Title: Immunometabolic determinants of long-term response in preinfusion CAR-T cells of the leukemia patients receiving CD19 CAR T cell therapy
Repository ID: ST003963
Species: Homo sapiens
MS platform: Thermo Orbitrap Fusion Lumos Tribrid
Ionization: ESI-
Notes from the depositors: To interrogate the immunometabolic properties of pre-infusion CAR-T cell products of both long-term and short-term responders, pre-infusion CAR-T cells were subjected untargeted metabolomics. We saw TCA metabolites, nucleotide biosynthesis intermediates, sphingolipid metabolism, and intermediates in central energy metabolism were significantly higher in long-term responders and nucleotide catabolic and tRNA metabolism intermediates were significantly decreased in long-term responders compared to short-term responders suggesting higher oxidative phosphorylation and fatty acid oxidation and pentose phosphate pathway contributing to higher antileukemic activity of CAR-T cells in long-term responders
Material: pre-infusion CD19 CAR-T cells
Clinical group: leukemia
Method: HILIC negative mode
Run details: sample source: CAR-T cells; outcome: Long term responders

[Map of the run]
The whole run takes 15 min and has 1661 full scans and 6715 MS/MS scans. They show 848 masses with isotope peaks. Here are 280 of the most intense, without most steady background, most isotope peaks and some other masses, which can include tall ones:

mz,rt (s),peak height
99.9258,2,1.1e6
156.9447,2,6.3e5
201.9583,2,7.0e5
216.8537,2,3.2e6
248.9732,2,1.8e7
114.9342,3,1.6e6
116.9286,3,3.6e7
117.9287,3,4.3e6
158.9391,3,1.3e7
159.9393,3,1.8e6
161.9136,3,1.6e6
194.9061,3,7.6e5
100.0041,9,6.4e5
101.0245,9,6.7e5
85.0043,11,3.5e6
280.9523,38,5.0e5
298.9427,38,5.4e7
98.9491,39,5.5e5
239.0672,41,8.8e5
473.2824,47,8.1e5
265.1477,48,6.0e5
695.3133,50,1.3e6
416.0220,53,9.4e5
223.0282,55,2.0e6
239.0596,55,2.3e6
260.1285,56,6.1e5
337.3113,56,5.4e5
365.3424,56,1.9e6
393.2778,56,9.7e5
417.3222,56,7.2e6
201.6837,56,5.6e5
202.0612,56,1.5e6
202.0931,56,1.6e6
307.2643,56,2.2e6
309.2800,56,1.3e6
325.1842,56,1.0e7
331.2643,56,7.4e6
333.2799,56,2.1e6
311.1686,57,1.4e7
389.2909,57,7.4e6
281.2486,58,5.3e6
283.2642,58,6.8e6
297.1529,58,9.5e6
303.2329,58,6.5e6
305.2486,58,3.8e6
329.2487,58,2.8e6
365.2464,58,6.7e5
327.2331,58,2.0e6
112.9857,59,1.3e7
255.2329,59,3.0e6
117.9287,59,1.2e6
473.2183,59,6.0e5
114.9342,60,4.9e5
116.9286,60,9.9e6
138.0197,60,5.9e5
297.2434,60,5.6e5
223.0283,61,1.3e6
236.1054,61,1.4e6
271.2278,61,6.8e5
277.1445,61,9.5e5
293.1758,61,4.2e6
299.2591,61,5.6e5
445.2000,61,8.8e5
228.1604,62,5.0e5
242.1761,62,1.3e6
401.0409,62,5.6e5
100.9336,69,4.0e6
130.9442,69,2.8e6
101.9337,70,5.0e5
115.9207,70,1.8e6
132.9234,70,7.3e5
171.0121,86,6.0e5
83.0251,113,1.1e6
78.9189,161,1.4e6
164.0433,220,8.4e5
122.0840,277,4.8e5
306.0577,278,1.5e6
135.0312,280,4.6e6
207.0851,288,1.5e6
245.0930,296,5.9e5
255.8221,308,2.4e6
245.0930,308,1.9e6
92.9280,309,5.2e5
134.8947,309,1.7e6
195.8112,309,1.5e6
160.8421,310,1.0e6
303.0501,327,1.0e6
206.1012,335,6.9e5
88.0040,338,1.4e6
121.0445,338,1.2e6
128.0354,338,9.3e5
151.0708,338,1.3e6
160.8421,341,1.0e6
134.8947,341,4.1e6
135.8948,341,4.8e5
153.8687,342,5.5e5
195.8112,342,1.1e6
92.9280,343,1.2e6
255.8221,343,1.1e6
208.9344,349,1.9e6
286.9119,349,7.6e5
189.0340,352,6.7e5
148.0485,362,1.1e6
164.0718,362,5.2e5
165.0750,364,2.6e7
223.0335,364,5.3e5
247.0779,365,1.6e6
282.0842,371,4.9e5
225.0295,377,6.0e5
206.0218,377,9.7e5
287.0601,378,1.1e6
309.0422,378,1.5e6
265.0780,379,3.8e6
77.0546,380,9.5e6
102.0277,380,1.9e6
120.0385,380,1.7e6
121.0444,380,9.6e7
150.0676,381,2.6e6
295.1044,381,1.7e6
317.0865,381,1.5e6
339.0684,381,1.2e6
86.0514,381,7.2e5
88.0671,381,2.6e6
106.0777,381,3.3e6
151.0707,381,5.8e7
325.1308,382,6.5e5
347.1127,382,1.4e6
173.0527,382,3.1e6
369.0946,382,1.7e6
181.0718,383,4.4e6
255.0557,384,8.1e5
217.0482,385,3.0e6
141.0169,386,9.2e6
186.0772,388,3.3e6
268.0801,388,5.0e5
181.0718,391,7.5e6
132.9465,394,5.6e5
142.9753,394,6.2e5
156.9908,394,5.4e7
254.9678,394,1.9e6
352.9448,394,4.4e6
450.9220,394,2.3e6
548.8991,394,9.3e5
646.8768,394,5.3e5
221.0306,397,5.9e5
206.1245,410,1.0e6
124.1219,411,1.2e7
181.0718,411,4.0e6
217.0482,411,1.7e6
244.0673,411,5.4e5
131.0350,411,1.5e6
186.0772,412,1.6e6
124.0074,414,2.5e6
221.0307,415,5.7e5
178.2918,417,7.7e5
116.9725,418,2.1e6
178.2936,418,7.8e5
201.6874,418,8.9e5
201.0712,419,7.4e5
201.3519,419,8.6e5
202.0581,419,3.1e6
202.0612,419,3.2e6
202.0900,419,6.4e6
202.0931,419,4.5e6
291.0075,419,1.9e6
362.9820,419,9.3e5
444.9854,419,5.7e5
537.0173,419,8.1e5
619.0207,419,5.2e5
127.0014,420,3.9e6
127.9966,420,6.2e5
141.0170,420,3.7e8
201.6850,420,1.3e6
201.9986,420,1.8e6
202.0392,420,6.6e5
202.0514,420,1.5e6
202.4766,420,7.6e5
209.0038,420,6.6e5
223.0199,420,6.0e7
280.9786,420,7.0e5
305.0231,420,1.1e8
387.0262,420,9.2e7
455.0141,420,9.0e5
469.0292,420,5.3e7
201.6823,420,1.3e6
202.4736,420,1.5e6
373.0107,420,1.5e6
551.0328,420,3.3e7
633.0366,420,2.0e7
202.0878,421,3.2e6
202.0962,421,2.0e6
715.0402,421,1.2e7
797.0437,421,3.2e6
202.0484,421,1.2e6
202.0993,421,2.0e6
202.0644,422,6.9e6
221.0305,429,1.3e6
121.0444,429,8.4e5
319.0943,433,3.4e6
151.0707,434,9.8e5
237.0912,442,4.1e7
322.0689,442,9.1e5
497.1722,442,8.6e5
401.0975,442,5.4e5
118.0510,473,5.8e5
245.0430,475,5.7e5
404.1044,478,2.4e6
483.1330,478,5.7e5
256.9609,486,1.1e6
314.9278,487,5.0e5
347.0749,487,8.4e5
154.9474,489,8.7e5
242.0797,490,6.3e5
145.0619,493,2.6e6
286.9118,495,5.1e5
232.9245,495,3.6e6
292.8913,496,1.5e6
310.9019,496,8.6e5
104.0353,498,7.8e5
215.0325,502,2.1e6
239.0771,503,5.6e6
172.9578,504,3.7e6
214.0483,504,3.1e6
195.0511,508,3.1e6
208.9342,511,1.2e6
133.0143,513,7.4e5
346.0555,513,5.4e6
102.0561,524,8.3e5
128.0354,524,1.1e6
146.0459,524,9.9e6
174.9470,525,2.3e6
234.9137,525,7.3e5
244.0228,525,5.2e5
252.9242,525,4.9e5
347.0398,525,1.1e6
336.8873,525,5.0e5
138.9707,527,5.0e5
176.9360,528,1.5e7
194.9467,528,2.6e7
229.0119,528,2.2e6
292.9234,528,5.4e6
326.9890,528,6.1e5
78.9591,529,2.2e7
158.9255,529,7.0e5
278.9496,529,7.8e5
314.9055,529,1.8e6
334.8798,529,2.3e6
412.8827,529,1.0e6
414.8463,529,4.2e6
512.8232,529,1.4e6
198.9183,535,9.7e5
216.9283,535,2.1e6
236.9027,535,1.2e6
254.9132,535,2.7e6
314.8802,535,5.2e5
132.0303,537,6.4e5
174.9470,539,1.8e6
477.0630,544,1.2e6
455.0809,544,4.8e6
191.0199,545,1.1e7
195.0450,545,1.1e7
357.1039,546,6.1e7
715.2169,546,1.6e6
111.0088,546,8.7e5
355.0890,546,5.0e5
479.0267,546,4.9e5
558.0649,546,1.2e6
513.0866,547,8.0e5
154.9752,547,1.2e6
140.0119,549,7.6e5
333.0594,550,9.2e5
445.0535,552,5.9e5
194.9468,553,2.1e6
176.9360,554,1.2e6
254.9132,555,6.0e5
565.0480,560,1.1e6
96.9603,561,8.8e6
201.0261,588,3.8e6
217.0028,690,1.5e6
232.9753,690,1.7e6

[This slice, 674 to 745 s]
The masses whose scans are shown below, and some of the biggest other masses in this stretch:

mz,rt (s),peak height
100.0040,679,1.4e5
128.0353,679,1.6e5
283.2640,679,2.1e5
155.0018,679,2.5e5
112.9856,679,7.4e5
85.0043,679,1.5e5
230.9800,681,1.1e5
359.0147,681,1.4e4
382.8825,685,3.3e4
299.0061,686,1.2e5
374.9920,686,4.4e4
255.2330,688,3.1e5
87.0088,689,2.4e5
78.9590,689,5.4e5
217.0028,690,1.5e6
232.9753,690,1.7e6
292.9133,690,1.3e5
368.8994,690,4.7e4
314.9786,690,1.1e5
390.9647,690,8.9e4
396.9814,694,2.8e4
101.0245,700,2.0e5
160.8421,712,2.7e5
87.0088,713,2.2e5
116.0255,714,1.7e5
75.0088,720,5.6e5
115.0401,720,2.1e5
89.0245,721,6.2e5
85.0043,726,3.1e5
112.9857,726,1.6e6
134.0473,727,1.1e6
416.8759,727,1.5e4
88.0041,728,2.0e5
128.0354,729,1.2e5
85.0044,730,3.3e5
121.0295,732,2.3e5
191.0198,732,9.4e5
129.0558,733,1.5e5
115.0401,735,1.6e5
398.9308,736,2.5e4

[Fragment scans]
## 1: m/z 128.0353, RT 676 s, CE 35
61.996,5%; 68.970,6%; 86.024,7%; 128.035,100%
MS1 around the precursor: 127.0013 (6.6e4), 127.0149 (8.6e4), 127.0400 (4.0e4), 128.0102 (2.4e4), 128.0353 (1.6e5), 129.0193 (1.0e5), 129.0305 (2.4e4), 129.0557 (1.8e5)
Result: Ion formula C5H6NO3-; adduct and structure open.

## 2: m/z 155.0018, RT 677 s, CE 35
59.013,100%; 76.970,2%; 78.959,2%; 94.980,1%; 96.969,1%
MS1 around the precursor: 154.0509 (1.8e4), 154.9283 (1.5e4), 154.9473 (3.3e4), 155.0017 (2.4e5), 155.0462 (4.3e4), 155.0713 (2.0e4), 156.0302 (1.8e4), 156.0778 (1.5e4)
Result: Ion formula probably C3H7O5S-. The call may need more than this one scan.
Assigned peaks:
- 59.013: C2H3O2- loss of CH4O3S
Candidates for C3H8O5S [M-H]-, with the chance of each:
- LLQ, O=S(=O)(O)CC(O)CO: 0.45
- 2,2-dihydroxypropane-1-sulfonic acid, CC(O)(O)CS(=O)(=O)O: 0.03
- none of these: 0.52

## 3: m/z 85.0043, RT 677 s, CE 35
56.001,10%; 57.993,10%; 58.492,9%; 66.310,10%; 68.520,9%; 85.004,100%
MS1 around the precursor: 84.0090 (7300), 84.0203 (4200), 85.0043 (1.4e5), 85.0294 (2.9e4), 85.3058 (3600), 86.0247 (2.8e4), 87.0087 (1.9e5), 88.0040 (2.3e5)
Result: Ion formula C2HN2O2-; adduct and structure open. This scan alone may not settle the call.

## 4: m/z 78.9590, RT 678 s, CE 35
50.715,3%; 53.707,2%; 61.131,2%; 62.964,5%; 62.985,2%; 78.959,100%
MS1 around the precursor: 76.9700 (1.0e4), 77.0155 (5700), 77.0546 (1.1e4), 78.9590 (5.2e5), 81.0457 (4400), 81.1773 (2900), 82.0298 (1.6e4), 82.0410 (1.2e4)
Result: Ion formula probably CClO2-. This scan alone may not settle the call.

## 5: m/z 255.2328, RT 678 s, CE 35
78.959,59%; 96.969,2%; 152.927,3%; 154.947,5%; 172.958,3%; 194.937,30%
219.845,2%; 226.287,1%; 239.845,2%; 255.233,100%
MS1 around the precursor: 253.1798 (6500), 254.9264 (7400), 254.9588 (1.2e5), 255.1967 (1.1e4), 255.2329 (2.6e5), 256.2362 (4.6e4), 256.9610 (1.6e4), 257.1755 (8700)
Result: Ion formula C16H31O2-; adduct and structure open.

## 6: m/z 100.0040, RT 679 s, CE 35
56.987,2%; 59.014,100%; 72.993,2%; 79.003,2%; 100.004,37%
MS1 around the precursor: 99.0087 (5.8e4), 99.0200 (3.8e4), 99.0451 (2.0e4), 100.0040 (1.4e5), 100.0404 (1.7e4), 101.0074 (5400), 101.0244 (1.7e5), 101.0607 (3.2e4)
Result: Ion formula C3H2NO3-; adduct and structure open. Some main peaks are unassigned, so the spectrum may be mixed.

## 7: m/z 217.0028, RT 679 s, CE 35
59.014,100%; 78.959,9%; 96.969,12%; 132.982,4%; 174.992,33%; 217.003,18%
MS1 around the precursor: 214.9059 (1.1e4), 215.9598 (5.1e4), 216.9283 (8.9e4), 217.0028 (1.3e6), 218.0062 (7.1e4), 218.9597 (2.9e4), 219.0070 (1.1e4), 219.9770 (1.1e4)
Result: Losses from the precursor: C2H2O to 174.992. Fragments with one fitting formula: 59.014 C2H3O2-.

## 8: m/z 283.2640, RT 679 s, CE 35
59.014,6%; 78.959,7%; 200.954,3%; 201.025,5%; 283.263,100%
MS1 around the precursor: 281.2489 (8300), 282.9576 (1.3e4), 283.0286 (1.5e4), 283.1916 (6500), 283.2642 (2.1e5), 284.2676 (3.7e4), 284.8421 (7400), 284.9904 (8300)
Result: Ion formula C18H35O2-; adduct and structure open.

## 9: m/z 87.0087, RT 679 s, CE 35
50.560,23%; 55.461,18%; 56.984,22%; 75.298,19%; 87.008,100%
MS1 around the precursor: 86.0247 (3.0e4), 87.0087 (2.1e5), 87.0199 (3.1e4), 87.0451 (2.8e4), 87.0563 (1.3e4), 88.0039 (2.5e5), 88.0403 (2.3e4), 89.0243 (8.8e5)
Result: Ion formula probably C3H3O3-. This scan alone may not settle the call.

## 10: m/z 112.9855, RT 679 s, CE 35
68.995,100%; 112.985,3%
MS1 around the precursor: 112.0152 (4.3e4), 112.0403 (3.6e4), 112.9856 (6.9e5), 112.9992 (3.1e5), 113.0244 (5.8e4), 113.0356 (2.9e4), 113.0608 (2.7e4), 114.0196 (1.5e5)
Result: Likely formula C2HF3O2 ([M-H]-, ion C2F3O2-). This scan alone may not settle the call.
Assigned peaks:
- 68.995: CF3- loss of CO2
- 112.985: precursor
Candidates for C2HF3O2 [M-H]-, with the chance of each:
- Trifluoroacetic acid, O=C(O)C(F)(F)F: 0.48
- 2,2-difluoro-2-hydroxyacetyl fluoride, O=C(F)C(O)(F)F: 0.09
- difluoromethyl carbonofluoridate, O=C(F)OC(F)F: 0.04
- none of these: 0.39

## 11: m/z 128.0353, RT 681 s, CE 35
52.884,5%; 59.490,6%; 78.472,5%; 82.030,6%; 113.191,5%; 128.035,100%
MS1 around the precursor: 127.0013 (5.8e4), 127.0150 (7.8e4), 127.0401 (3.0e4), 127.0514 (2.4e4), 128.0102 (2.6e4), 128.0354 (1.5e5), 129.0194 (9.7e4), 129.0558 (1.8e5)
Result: Ion formula C5H6NO3-; adduct and structure open. This scan alone may not settle the call.

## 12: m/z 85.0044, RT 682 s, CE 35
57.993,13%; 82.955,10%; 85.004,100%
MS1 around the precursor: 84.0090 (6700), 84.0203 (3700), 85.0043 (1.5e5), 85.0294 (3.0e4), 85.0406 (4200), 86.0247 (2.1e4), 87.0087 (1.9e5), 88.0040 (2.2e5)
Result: Likely formula C2H2N2O2 ([M-H]-, ion C2HN2O2-). This scan alone may not settle the call.
Assigned peaks:
- 57.993: CNO2- loss of HCN
- 85.004: precursor

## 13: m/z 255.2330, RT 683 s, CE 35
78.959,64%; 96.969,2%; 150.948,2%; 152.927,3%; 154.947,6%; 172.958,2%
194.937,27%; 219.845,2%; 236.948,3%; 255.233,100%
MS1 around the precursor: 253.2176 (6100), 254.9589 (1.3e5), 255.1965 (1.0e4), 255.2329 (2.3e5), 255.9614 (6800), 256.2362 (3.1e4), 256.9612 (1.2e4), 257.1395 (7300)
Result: Ion formula C16H31O2-; adduct and structure open.

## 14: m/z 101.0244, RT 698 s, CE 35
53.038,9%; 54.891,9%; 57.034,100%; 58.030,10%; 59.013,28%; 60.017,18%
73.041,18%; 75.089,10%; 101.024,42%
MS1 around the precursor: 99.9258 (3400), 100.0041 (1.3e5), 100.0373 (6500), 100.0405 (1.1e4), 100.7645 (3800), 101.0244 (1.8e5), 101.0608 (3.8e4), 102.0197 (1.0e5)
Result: Ion formula probably C4H5O3-. The call may need more than this one scan.
Assigned peaks:
- 57.034: C3H5O- loss of CO2
- 59.013: C2H3O2- loss of C2H2O
- 101.024: precursor

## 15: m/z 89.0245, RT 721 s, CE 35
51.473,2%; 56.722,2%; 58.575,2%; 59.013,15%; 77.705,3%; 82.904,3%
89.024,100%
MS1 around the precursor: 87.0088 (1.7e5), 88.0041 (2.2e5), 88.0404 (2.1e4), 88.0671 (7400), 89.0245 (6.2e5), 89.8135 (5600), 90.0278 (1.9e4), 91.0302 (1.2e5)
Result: Likely formula C3H6O3 ([M-H]-, ion C3H5O3-). This scan alone may not settle the call.
Assigned peaks:
- 59.013: C2H3O2- loss of CH2O
- 89.024: precursor
Candidates for C3H6O3 [M-H]-, with the chance of each:
- 2-methyloxirane-2,3-diol, CC1(O)OC1O: 0.24
- Dihydroxyacetone, O=C(CO)CO: 0.11
- cyclopropane-1,1,2-triol, OC1CC1(O)O: 0.09
- Methoxyacetic acid, COCC(=O)O: 0.07
- 2-(hydroxymethyl)oxiran-2-ol, OCC1(O)CO1: 0.03
- none of these: 0.46

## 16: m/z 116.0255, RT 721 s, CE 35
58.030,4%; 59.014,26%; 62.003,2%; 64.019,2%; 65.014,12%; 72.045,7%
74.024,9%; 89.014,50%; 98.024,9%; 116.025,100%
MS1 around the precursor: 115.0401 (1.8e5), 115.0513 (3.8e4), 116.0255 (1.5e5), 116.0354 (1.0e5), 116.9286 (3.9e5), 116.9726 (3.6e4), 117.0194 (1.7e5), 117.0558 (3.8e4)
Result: Likely formula C6H3N3 ([M-H]-, ion C6H2N3-).

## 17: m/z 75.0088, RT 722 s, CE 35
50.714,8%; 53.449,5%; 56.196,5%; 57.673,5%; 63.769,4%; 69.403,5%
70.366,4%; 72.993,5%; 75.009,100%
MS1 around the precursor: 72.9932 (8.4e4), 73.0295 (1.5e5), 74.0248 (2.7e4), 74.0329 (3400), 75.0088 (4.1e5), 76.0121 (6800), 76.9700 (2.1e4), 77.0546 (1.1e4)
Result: Ion formula C2H3O3-; adduct and structure open. This scan alone may not settle the call.

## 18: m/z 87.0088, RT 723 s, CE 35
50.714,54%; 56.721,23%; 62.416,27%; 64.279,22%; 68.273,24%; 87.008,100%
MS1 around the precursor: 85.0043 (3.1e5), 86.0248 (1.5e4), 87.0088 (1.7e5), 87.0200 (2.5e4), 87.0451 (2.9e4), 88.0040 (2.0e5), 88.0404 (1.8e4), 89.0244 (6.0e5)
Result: Ion formula probably C3H3O3-. This scan alone may not settle the call. Some main peaks are unassigned, so the spectrum may be mixed.

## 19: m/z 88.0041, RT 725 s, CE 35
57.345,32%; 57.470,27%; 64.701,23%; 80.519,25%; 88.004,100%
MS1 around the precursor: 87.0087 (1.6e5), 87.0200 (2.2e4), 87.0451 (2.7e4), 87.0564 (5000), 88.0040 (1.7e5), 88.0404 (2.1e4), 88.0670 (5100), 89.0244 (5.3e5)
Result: Ion formula C2H2NO3-; adduct and structure open. This scan alone may not settle the call.

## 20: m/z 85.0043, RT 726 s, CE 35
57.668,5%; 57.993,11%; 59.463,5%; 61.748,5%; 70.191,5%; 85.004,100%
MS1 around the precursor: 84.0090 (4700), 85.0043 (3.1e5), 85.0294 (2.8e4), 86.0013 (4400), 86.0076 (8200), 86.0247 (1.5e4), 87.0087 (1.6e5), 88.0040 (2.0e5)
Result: Ion formula C2HN2O2-; adduct and structure open. This scan alone may not settle the call.

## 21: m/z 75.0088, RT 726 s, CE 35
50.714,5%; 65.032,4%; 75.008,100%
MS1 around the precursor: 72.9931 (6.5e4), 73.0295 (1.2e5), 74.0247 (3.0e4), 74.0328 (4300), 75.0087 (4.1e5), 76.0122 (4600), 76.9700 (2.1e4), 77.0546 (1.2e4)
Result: Ion formula C2H3O3-; adduct and structure open. This scan alone may not settle the call.

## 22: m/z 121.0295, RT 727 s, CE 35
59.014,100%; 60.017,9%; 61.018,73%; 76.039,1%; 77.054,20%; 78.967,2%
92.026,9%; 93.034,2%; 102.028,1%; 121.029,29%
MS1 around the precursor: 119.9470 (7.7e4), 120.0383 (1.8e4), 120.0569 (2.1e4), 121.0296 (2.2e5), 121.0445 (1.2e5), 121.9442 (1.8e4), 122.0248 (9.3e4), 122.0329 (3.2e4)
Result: Likely formula C7H6O2 ([M-H]-, ion C7H5O2-).

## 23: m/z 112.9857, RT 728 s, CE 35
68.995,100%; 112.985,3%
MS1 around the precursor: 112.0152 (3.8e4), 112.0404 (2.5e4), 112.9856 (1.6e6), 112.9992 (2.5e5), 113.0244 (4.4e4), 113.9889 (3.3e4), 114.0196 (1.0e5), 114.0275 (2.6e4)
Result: Likely Trifluoroacetic acid, O=C(O)C(F)(F)F (C2HF3O2, [M-H]-). This scan alone may not settle the call.
Assigned peaks:
- 68.995: CF3- loss of CO2
- 112.985: precursor
Candidates for C2HF3O2 [M-H]-, with the chance of each:
- Trifluoroacetic acid, O=C(O)C(F)(F)F: 0.77
- none of these: 0.23

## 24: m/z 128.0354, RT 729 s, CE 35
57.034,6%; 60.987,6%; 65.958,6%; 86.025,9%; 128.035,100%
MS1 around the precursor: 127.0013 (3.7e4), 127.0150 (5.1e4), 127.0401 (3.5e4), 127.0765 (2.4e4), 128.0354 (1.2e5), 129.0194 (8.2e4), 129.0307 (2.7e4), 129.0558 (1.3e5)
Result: Ion formula C5H6NO3-; adduct and structure open.
Assigned peaks:
- 57.034: C3H5O- loss of C2HNO2
- 86.025: C3H4NO2- loss of C2H2O
- 128.035: precursor

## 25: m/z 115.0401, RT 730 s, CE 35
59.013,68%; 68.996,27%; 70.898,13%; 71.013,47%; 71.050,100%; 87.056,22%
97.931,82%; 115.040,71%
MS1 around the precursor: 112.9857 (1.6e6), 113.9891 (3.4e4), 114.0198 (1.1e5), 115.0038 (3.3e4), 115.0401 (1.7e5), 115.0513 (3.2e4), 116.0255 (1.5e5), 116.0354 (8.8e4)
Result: Ion formula C5H7O3-; adduct and structure open.
Assigned peaks:
- 59.013: C2H3O2- loss of C3H4O
- 71.013: C3H3O2- loss of C2H4O
- 71.050: C4H7O- loss of CO2
- 115.040: precursor

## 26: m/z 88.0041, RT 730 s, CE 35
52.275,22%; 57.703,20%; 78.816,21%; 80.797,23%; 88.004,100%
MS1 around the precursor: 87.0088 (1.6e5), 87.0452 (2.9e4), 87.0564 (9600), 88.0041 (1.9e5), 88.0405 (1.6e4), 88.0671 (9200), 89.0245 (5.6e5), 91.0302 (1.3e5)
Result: Ion formula C2H2NO3-; adduct and structure open. This scan alone may not settle the call.

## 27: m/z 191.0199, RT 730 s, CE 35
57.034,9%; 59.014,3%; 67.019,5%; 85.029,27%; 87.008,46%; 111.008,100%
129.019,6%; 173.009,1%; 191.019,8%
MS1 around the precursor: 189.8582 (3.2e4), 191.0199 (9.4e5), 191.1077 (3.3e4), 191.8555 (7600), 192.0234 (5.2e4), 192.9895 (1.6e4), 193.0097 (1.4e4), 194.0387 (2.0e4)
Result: Citric acid, C6H8O7, [M-H]-, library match (level 2). SMILES O=C(O)CC(O)(CC(=O)O)C(=O)O.
Assigned peaks:
- 57.034: C3H5O-
- 59.014: C2H3O2- acetate or sugar cross-ring ion
- 67.019: C4H3O-
- 85.029: C4H5O2-
- 87.008: C3H3O3-
- 111.008: C5H3O3- loss of CH4O4
- 129.019: C5H5O4- loss of CH2O3
- 191.019: precursor

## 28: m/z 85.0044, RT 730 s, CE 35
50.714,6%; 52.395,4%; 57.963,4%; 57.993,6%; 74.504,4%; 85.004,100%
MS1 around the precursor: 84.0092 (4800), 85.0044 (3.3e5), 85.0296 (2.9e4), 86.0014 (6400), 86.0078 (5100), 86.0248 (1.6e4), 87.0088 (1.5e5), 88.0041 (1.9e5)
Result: Ion formula C2HN2O2-; adduct and structure open. This scan alone may not settle the call.

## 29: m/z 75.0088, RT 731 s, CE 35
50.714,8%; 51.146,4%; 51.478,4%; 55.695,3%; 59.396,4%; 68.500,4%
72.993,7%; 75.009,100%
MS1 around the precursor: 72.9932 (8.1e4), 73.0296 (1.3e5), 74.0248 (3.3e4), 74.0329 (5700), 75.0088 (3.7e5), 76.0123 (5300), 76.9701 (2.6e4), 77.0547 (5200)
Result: Ion formula C2H3O3-; adduct and structure open. This scan alone may not settle the call.

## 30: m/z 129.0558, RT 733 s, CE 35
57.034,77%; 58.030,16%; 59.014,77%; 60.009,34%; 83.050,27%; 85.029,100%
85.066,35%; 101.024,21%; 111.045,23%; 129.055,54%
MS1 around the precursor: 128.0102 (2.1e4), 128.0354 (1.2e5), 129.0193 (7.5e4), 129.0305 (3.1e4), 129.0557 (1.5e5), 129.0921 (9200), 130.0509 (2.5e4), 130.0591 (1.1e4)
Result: Ion formula C6H9O3-; adduct and structure open.
Assigned peaks:
- 57.034: C3H5O- loss of C3H4O2
- 59.014: C2H3O2- loss of C4H6O
- 83.050: C5H7O- loss of CH2O2
- 85.029: C4H5O2- loss of C2H4O
- 85.066: C5H9O- loss of CO2
- 101.024: C4H5O3- loss of C2H4
- 111.045: C6H7O2- loss of H2O
- 129.055: precursor

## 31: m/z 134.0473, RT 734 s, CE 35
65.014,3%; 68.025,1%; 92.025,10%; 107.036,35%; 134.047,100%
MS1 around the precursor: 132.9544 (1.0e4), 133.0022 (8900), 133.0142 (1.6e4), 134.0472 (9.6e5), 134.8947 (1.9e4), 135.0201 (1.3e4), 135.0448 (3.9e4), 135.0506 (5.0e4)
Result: Best structure, with high confidence: Adenine, Nc1nc[nH]c2ncnc1-2 (C5H5N5, [M-H]-).
Assigned peaks:
- 65.014: C3HN2- loss of C2H3N3
- 92.025: C4H2N3- loss of CH2N2
- 107.036: C4H3N4- loss of HCN
- 134.047: precursor
Candidates for C5H5N5 [M-H]-, with the chance of each:
- Adenine, Nc1nc[nH]c2ncnc1-2: 0.95
- none of these: 0.05

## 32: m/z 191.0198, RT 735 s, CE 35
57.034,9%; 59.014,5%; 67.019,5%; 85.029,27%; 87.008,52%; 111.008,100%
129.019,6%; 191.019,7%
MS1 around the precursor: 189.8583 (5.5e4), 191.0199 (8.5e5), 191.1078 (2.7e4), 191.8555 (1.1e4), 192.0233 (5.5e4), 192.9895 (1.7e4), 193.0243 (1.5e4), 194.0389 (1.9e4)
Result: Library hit: Citric acid; C6H8O7; [M-H]-; O=C(O)CC(O)(CC(=O)O)C(=O)O.
Assigned peaks:
- 57.034: C3H5O-
- 59.014: C2H3O2- acetate or sugar cross-ring ion
- 67.019: C4H3O-
- 85.029: C4H5O2-
- 87.008: C3H3O3-
- 111.008: C5H3O3- loss of CH4O4
- 129.019: C5H5O4- loss of CH2O3
- 191.019: precursor

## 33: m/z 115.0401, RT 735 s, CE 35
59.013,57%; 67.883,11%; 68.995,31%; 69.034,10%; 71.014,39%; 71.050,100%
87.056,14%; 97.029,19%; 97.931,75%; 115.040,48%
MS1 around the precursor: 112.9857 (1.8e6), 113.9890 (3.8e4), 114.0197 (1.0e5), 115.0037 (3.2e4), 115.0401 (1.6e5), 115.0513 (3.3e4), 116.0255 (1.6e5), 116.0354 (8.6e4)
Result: Ion formula C5H7O3-; adduct and structure open.
Assigned peaks:
- 59.013: C2H3O2- loss of C3H4O
- 69.034: C4H5O- loss of CH2O2
- 71.014: C3H3O2- loss of C2H4O
- 71.050: C4H7O- loss of CO2
- 97.029: C5H5O2- loss of H2O
- 115.040: precursor

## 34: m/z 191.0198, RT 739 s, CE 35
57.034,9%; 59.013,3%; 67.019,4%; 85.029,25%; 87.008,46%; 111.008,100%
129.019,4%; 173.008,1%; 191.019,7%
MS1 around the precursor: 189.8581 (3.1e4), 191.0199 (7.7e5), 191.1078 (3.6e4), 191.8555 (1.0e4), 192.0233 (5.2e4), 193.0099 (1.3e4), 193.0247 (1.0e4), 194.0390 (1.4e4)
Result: Citric acid, C6H8O7, [M-H]-, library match (level 2). SMILES O=C(O)CC(O)(CC(=O)O)C(=O)O.
Assigned peaks:
- 57.034: C3H5O-
- 59.013: C2H3O2- acetate or sugar cross-ring ion
- 67.019: C4H3O-
- 85.029: C4H5O2-
- 87.008: C3H3O3-
- 111.008: C5H3O3- loss of CH4O4
- 129.019: C5H5O4- loss of CH2O3
- 191.019: precursor

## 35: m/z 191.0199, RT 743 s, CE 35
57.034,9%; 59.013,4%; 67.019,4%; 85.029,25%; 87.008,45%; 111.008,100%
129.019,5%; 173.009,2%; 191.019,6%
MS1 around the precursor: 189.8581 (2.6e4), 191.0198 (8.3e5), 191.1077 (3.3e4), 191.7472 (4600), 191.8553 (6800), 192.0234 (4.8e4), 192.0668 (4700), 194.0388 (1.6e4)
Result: Level 2: Citric acid | C6H8O7 | [M-H]- | O=C(O)CC(O)(CC(=O)O)C(=O)O.
Assigned peaks:
- 57.034: C3H5O-
- 59.013: C2H3O2- acetate or sugar cross-ring ion
- 67.019: C4H3O-
- 85.029: C4H5O2-
- 87.008: C3H3O3-
- 111.008: C5H3O3- loss of CH4O4
- 129.019: C5H5O4- loss of CH2O3
- 191.019: precursor

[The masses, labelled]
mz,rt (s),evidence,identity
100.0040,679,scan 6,probably C3H2NO3- (the spectrum may be mixed)
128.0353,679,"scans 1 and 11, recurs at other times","probably C5H6NO3- (perhaps background, or a peak's tail)"
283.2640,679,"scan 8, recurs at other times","probably C18H35O2- (perhaps background, or a peak's tail)"
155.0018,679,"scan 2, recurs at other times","tentatively C3H7O5S- (perhaps background, or a peak's tail)"
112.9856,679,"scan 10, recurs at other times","probably C2HF3O2 [M-H]- (perhaps background, or a peak's tail)"
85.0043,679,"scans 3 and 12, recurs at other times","probably C2H2N2O2 [M-H]- (perhaps background, or a peak's tail)"
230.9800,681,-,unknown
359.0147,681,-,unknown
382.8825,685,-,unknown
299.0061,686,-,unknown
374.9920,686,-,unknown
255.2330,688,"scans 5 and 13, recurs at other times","probably C16H31O2- (perhaps background, or a peak's tail)"
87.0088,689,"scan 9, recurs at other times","tentatively C3H3O3- (perhaps background, or a peak's tail)"
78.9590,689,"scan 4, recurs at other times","tentatively CClO2- (perhaps background, or a peak's tail)"
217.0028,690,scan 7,unknown
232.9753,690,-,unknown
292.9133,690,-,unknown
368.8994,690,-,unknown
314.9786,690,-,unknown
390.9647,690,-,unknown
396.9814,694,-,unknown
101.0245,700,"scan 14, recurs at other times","tentatively C4H5O3- (perhaps background, or a peak's tail)"
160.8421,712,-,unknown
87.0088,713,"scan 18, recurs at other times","tentatively C3H3O3- (the spectrum may be mixed) (perhaps background, or a peak's tail)"
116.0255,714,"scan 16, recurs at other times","probably C6H3N3 [M-H]- (perhaps background, or a peak's tail)"
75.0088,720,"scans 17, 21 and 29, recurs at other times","probably C2H3O3- (perhaps background, or a peak's tail)"
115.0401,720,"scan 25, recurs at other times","C5H7O3- (perhaps background, or a peak's tail)"
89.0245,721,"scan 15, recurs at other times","probably C3H6O3 [M-H]- (perhaps background, or a peak's tail)"
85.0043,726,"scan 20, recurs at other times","probably C2HN2O2- (perhaps background, or a peak's tail)"
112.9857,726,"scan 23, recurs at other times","likely Trifluoroacetic acid, C2HF3O2 [M-H]-, usually a lab contaminant (perhaps background, or a peak's tail)"
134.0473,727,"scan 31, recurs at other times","Adenine, C5H5N5 [M-H]- (perhaps background, or a peak's tail)"
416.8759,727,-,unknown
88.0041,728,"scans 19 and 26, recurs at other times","probably C2H2NO3- (perhaps background, or a peak's tail)"
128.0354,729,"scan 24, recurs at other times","C5H6NO3- (perhaps background, or a peak's tail)"
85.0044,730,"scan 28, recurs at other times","probably C2HN2O2- (perhaps background, or a peak's tail)"
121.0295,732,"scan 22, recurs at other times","probably C7H6O2 [M-H]- (perhaps background, or a peak's tail)"
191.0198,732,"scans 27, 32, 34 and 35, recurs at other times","putatively Citric acid, C6H8O7 [M-H]- (perhaps background, or a peak's tail)"
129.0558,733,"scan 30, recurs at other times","C6H9O3- (perhaps background, or a peak's tail)"
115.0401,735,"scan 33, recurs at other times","C5H7O3- (perhaps background, or a peak's tail)"
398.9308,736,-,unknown